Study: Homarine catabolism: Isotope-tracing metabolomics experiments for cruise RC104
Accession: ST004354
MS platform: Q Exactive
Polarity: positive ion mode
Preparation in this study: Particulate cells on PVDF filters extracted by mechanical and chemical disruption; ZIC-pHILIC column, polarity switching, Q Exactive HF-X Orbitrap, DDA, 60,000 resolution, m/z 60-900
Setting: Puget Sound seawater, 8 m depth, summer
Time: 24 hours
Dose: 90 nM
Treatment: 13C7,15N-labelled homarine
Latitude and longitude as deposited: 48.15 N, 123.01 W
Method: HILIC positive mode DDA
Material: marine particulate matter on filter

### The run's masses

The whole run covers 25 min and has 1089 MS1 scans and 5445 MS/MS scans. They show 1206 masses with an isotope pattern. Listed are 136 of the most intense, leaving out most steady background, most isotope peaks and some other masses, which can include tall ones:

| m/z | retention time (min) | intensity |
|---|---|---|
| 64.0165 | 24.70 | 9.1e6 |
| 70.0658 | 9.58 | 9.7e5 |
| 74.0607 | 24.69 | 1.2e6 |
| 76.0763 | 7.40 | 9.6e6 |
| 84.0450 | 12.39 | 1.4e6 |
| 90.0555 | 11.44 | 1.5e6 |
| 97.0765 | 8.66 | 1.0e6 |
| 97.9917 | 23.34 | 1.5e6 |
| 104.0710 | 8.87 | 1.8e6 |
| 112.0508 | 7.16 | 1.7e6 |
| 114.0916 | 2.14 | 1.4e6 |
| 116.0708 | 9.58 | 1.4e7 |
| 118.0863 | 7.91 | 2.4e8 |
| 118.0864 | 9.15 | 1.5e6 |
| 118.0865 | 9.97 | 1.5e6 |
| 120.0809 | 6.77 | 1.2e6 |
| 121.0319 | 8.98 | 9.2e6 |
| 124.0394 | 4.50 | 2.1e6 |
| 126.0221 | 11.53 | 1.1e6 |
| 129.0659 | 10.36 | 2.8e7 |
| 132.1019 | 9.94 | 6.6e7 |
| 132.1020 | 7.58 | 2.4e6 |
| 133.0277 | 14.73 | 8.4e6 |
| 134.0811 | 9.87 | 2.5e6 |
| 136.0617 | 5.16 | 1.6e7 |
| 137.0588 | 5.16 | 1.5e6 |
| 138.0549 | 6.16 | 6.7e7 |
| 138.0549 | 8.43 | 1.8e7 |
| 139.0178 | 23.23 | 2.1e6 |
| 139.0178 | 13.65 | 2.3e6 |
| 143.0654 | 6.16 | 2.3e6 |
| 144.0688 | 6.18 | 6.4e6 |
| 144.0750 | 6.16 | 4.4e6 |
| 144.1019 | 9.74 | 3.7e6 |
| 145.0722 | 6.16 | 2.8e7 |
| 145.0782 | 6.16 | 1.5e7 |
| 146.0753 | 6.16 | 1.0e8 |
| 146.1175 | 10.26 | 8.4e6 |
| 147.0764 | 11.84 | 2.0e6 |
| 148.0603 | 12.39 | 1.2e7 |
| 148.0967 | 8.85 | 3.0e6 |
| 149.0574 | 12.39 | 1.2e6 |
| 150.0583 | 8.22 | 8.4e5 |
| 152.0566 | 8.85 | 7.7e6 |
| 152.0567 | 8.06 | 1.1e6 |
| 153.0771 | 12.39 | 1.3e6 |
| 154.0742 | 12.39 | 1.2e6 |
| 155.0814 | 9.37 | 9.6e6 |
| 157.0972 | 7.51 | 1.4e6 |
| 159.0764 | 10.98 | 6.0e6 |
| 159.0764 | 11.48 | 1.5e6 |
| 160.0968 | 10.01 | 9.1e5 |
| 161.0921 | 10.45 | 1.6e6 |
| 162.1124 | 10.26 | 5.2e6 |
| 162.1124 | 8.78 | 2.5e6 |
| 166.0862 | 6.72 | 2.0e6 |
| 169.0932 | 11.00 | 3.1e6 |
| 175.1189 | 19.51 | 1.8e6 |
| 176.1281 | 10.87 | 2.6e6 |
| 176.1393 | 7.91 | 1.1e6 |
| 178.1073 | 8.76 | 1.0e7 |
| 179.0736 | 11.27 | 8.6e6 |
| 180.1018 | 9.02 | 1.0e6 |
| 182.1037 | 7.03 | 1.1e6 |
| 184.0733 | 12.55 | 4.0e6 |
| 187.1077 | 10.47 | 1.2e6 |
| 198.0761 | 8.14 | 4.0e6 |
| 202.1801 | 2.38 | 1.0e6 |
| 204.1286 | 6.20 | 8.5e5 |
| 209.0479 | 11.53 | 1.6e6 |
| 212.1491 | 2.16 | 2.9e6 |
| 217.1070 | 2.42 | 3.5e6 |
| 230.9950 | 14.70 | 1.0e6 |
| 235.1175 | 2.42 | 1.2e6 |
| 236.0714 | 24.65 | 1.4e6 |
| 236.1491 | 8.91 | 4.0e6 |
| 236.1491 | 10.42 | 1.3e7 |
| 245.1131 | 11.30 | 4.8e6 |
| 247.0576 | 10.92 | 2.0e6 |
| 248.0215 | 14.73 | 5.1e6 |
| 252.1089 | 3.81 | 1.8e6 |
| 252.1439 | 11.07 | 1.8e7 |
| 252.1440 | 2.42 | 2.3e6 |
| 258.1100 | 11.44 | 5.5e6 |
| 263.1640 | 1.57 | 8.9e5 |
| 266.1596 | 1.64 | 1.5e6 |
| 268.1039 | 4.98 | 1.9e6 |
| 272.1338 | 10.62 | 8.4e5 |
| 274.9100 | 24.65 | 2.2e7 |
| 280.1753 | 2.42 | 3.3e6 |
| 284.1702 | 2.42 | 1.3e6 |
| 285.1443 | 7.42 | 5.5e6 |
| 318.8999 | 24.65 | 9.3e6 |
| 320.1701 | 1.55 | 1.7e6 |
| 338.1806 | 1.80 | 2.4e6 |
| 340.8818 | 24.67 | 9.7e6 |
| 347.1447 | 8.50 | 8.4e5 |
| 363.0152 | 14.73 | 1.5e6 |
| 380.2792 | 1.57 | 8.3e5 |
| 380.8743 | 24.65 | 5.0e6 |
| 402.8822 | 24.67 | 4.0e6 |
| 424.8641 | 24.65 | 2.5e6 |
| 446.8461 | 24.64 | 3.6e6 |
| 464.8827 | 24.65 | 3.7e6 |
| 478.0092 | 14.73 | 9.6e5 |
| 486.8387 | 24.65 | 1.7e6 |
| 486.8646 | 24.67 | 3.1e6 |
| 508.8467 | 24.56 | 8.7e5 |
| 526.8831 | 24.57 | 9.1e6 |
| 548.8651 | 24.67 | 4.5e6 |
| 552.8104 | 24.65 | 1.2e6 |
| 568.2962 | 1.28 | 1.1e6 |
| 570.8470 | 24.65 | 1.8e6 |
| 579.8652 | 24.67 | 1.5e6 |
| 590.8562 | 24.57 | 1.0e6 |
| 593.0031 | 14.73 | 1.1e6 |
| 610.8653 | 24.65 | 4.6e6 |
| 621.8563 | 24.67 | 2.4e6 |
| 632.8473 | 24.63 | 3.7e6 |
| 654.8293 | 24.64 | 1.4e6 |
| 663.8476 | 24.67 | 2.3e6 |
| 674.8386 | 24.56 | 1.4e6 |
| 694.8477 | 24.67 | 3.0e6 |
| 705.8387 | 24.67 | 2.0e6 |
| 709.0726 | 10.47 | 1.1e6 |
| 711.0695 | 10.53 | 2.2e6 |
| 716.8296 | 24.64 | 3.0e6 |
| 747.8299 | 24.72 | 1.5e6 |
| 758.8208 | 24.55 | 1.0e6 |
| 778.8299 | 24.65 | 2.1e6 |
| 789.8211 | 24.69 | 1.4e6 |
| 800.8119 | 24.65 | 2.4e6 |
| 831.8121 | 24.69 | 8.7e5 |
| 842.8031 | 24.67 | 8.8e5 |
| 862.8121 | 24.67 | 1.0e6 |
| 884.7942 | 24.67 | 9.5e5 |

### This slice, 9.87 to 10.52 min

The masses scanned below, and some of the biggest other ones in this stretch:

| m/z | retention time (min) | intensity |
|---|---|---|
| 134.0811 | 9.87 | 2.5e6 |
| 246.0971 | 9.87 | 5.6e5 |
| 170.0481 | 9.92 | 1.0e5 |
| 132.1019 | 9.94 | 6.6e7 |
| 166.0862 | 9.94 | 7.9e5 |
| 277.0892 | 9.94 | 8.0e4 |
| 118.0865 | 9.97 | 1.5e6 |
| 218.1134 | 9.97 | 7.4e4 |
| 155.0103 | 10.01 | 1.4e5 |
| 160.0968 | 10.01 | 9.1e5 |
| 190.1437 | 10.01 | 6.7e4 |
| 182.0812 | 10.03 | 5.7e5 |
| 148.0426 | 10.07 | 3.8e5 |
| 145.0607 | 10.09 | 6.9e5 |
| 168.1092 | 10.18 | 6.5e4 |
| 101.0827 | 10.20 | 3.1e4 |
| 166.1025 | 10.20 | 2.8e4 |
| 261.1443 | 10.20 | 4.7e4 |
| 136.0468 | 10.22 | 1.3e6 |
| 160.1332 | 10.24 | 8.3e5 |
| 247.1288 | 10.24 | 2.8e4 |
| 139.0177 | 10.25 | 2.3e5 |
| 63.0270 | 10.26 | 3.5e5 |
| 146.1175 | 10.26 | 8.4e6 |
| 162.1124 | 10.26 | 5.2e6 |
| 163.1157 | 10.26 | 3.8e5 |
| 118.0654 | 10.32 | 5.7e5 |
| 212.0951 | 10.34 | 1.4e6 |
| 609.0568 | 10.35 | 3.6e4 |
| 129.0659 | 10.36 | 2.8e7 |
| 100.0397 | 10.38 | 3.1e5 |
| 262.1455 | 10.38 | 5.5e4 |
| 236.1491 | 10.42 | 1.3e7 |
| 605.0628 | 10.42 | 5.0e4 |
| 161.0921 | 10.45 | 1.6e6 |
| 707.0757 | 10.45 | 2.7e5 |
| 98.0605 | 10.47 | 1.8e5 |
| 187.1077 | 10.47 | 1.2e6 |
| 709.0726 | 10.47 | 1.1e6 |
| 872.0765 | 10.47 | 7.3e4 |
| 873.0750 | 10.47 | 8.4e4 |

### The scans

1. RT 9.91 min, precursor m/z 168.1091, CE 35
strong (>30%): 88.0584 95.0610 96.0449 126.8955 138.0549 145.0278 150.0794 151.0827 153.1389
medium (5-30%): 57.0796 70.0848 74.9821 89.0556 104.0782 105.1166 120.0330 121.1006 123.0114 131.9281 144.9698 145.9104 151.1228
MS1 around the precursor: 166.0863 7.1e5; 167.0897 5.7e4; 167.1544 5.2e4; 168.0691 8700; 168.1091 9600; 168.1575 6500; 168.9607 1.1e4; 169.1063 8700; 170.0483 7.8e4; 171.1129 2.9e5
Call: Precursor loses NH3 to 151.0827. The spectrum may be mixed.

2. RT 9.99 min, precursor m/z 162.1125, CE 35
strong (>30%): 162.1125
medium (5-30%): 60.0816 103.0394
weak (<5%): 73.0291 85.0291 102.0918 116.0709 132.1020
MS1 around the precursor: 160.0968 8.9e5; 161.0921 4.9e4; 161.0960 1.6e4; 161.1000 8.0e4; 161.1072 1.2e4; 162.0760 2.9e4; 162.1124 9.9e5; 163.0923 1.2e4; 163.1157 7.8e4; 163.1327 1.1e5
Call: Assigned product ions: 103.0394 C4H7O3+, 102.0918 C5H12NO+, 85.0291 C4H5O2+, 60.0816 C3H10N+. The ion is C7H16NO3+. Estimated probability 1.00.

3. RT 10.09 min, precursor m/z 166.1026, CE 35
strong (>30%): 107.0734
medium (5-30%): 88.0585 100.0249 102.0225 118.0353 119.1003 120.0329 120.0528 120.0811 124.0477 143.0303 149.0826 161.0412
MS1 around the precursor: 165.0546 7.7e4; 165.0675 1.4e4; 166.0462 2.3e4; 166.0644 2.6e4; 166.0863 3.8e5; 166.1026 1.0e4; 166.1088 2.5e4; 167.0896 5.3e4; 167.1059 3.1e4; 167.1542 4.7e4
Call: Not annotated. The spectrum may be mixed.

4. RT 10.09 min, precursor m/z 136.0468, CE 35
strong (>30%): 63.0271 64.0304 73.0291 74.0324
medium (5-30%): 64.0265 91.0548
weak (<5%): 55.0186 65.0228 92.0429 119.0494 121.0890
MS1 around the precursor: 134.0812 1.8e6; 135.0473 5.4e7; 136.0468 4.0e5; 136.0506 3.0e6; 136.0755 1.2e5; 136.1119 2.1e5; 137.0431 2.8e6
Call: Unknown. The spectrum may be mixed.

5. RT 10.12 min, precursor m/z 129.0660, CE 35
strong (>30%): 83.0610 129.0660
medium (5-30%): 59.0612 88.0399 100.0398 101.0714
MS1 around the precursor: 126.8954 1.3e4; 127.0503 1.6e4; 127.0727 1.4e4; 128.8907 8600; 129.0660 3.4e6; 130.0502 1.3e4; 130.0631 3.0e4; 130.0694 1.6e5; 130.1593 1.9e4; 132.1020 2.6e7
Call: Ion C5H9N2O2+, likely [M+H]+ of C5H8N2O2; structure open. Estimated probability 0.85. Likely class: Carboxylic acids and derivatives.
Possible structures for C5H8N2O2 [M+H]+ (probability): 1,2,5,6-tetrahydropyrimidine-6-carboxylic acid, O=C(O)C1CC=NCN1, p=0.10 | 1,2,3,6-tetrahydropyrazine-2-carboxylic acid, O=C(O)C1CN=CCN1, p=0.08 | something else, p=0.82

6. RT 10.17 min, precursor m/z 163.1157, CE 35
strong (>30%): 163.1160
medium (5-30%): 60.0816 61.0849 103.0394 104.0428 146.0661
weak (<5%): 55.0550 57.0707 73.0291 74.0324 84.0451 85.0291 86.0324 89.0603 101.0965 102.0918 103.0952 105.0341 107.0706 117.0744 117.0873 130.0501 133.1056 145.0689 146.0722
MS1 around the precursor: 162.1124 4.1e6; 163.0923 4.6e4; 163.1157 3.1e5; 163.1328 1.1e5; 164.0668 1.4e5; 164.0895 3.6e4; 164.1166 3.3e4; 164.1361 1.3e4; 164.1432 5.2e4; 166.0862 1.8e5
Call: The ion is C7H16NO3+. The selected precursor is its M+1 isotope peak.

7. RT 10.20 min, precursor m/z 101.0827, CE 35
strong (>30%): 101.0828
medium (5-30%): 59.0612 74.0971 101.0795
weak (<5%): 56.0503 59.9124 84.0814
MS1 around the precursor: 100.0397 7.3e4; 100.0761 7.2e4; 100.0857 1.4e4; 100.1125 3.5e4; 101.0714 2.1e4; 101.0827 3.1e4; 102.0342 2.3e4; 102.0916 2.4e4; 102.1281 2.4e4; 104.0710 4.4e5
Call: By mass alone: 84.0814 C5H10N+.

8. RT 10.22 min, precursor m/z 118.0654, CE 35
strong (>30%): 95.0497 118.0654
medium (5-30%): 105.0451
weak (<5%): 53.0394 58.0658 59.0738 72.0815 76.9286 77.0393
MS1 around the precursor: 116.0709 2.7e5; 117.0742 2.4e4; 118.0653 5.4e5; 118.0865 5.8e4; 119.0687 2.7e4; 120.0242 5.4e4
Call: Fragment formulas: 77.0393 C6H5+, 53.0394 C4H5+. Ion formula probably C8H8N+.

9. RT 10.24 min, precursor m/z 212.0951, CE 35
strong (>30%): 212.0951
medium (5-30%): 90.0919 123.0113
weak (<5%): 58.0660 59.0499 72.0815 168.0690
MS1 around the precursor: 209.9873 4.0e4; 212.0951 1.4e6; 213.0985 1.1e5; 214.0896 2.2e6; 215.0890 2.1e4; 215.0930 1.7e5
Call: Assigned ions: 168.0690 C5H14NO3S+, 123.0113 C3H7O3S+, 90.0919 C4H12NO+, 72.0815 C4H10N+. The ion is C7H18NO4S+. Estimated probability 1.00. Likely class: Organic sulfonic acids and derivatives.

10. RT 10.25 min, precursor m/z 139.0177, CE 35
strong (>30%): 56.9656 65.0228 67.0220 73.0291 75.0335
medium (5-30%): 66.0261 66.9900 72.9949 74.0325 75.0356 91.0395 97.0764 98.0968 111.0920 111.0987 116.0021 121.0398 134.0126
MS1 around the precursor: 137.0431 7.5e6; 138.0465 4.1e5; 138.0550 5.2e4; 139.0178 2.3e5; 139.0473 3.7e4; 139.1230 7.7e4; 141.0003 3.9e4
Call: Reads as calcium adduct ion (CaC4H7N2O+). A better scan would help confirm this. Estimated probability 0.90.

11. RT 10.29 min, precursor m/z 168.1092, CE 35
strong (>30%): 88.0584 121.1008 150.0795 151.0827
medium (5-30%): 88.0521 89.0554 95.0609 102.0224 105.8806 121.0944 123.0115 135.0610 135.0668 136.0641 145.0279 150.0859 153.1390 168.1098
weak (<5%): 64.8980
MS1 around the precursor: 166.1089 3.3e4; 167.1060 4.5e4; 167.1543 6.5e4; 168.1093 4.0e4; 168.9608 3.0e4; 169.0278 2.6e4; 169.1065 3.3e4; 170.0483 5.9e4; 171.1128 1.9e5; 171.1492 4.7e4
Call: Precursor loses NH3 to 151.0827.

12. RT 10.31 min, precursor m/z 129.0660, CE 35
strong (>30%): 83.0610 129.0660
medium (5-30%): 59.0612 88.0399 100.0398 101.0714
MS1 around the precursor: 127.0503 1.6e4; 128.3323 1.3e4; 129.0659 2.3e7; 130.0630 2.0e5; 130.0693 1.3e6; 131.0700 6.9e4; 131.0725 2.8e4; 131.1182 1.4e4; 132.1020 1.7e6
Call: Assigned ions: 101.0714 C4H9N2O+, 100.0398 C4H6NO2+, 83.0610 C4H7N2+. Ion C5H9N2O2+, likely [M+H]+ of C5H8N2O2; structure open. Estimated probability 0.85. Likely class: Carboxylic acids and derivatives.
Possible structures for C5H8N2O2 [M+H]+ (probability): 1,2,5,6-tetrahydropyrimidine-6-carboxylic acid, O=C(O)C1CC=NCN1, p=0.10 | 1,2,3,6-tetrahydropyrazine-2-carboxylic acid, O=C(O)C1CN=CCN1, p=0.08 | something else, p=0.82

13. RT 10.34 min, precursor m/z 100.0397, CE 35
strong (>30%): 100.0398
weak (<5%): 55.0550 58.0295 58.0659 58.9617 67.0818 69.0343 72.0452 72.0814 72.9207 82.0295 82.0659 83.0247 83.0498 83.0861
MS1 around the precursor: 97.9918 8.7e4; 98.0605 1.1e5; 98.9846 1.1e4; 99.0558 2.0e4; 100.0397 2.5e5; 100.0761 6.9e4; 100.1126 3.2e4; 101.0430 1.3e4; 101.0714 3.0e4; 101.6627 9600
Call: This mass peaks at the same time as that of scan 5, whose fragments include this mass, so it may be a piece formed before the scan. From this scan alone: The ion is C4H6NO2+. Possibly formed in the source.

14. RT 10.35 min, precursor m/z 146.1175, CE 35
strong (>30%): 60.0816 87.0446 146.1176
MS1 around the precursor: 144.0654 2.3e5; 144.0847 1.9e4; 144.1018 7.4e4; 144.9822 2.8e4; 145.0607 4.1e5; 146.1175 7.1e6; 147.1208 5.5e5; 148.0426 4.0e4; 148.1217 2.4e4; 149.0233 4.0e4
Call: Assigned product ions: 87.0446 C4H7O2+, 60.0816 C3H10N+. The ion is C7H16NO2+. Estimated probability 1.00.
Possible structures for C7H16NO2 [M]+ (probability): Deoxycarnitine, C[N+](C)(C)CCCC(=O)O, p=0.41 | Acetylcholine, CC(=O)OCC[N+](C)(C)C, p=0.32 | something else, p=0.27

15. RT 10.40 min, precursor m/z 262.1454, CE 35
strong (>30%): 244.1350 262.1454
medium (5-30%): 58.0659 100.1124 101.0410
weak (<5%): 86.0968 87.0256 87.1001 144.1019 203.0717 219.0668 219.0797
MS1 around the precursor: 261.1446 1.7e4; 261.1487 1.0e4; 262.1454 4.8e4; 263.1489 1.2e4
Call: Precursor loses H2O to 244.1350. By mass alone: 144.1019 C7H14NO2+, 100.1124 C6H14N+.

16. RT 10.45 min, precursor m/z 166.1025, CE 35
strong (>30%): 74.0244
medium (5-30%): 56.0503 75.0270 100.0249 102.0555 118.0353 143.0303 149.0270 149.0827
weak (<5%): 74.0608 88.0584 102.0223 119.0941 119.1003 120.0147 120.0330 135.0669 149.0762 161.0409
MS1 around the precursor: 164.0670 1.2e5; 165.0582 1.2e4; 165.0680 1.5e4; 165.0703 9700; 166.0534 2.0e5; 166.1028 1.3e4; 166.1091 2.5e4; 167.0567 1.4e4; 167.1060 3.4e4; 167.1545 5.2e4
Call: No confident match or formula. The spectrum may be mixed.

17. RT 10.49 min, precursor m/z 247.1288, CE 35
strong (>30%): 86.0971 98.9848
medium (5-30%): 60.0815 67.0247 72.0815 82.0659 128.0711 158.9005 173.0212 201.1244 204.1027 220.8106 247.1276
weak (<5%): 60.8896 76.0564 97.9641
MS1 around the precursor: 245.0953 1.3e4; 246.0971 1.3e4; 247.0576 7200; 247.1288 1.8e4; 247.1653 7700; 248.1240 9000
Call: Fragment formulas: 128.0711 C6H10NO2+, 86.0971 C5H12N+. Ion formula probably C10H19N2O5+. Estimated probability 0.78. Likely class: Carboxylic acids and derivatives.
Possible structures for C10H18N2O5 [M+H]+ (probability): Ile-Asp, CCC(C)C(N)C(=O)NC(CC(=O)O)C(=O)O, p=0.13 | Leu-Asp, CC(C)CC(N)C(=O)NC(CC(=O)O)C(=O)O, p=0.08 | beta-Aspartylleucine, CC(C)CC(NC(=O)CC(N)C(=O)O)C(=O)O, p=0.03 | something else, p=0.76

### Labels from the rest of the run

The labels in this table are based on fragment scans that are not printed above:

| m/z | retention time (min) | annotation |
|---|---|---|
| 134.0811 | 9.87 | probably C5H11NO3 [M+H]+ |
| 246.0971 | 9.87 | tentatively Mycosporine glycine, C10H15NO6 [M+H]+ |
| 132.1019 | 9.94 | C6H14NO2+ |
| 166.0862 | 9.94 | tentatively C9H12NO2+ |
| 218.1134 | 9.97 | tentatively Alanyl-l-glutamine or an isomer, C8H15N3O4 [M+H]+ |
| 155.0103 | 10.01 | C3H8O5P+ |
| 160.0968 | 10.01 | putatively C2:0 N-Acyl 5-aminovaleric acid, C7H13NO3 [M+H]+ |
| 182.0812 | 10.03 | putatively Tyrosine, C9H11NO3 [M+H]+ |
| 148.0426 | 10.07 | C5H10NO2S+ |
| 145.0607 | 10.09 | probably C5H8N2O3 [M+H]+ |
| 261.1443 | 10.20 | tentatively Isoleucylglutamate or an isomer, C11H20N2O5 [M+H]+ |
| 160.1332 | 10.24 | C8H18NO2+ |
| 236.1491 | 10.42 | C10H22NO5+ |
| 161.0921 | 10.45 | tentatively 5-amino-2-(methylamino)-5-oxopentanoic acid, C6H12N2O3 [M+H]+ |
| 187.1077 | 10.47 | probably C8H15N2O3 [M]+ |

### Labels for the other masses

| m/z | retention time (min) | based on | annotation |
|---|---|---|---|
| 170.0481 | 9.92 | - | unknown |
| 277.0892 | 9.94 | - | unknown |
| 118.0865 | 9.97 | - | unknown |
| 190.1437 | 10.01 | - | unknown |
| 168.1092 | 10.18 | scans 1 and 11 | unknown |
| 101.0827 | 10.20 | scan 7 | unknown |
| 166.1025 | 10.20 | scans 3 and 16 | unknown |
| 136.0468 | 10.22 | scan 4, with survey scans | probably an isotope peak of 135.0473 |
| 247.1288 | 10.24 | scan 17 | tentatively C10H19N2O5+ |
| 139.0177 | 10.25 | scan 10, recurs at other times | probably a calcium adduct ion (perhaps background, or a peak's tail) |
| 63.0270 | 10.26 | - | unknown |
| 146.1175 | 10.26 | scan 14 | C7H16NO2+ |
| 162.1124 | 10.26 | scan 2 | C7H16NO3+ |
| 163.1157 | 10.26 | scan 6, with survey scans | probably an isotope peak of 162.1124 |
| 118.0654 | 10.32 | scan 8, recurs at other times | tentatively C8H8N+ (perhaps background, or a peak's tail) |
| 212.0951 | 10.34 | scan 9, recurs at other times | C7H18NO4S+ (perhaps background, or a peak's tail) |
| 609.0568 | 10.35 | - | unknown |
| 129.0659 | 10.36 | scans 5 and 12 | probably C5H8N2O2 [M+H]+ |
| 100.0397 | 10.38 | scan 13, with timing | C4H6NO2+, probably an in-source fragment of the molecule that gives 129.0659 (C5H8N2O2) |
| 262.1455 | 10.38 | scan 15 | unknown |
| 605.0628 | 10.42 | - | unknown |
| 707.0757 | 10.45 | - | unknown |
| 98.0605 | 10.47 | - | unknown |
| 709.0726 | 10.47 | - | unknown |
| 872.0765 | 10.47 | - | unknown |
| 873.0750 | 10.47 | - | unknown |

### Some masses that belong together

- At 10.36 min, 2 masses probably come from one molecule, C5H8N2O2: 129.0659 [M+H]+ and 100.0397 fragment.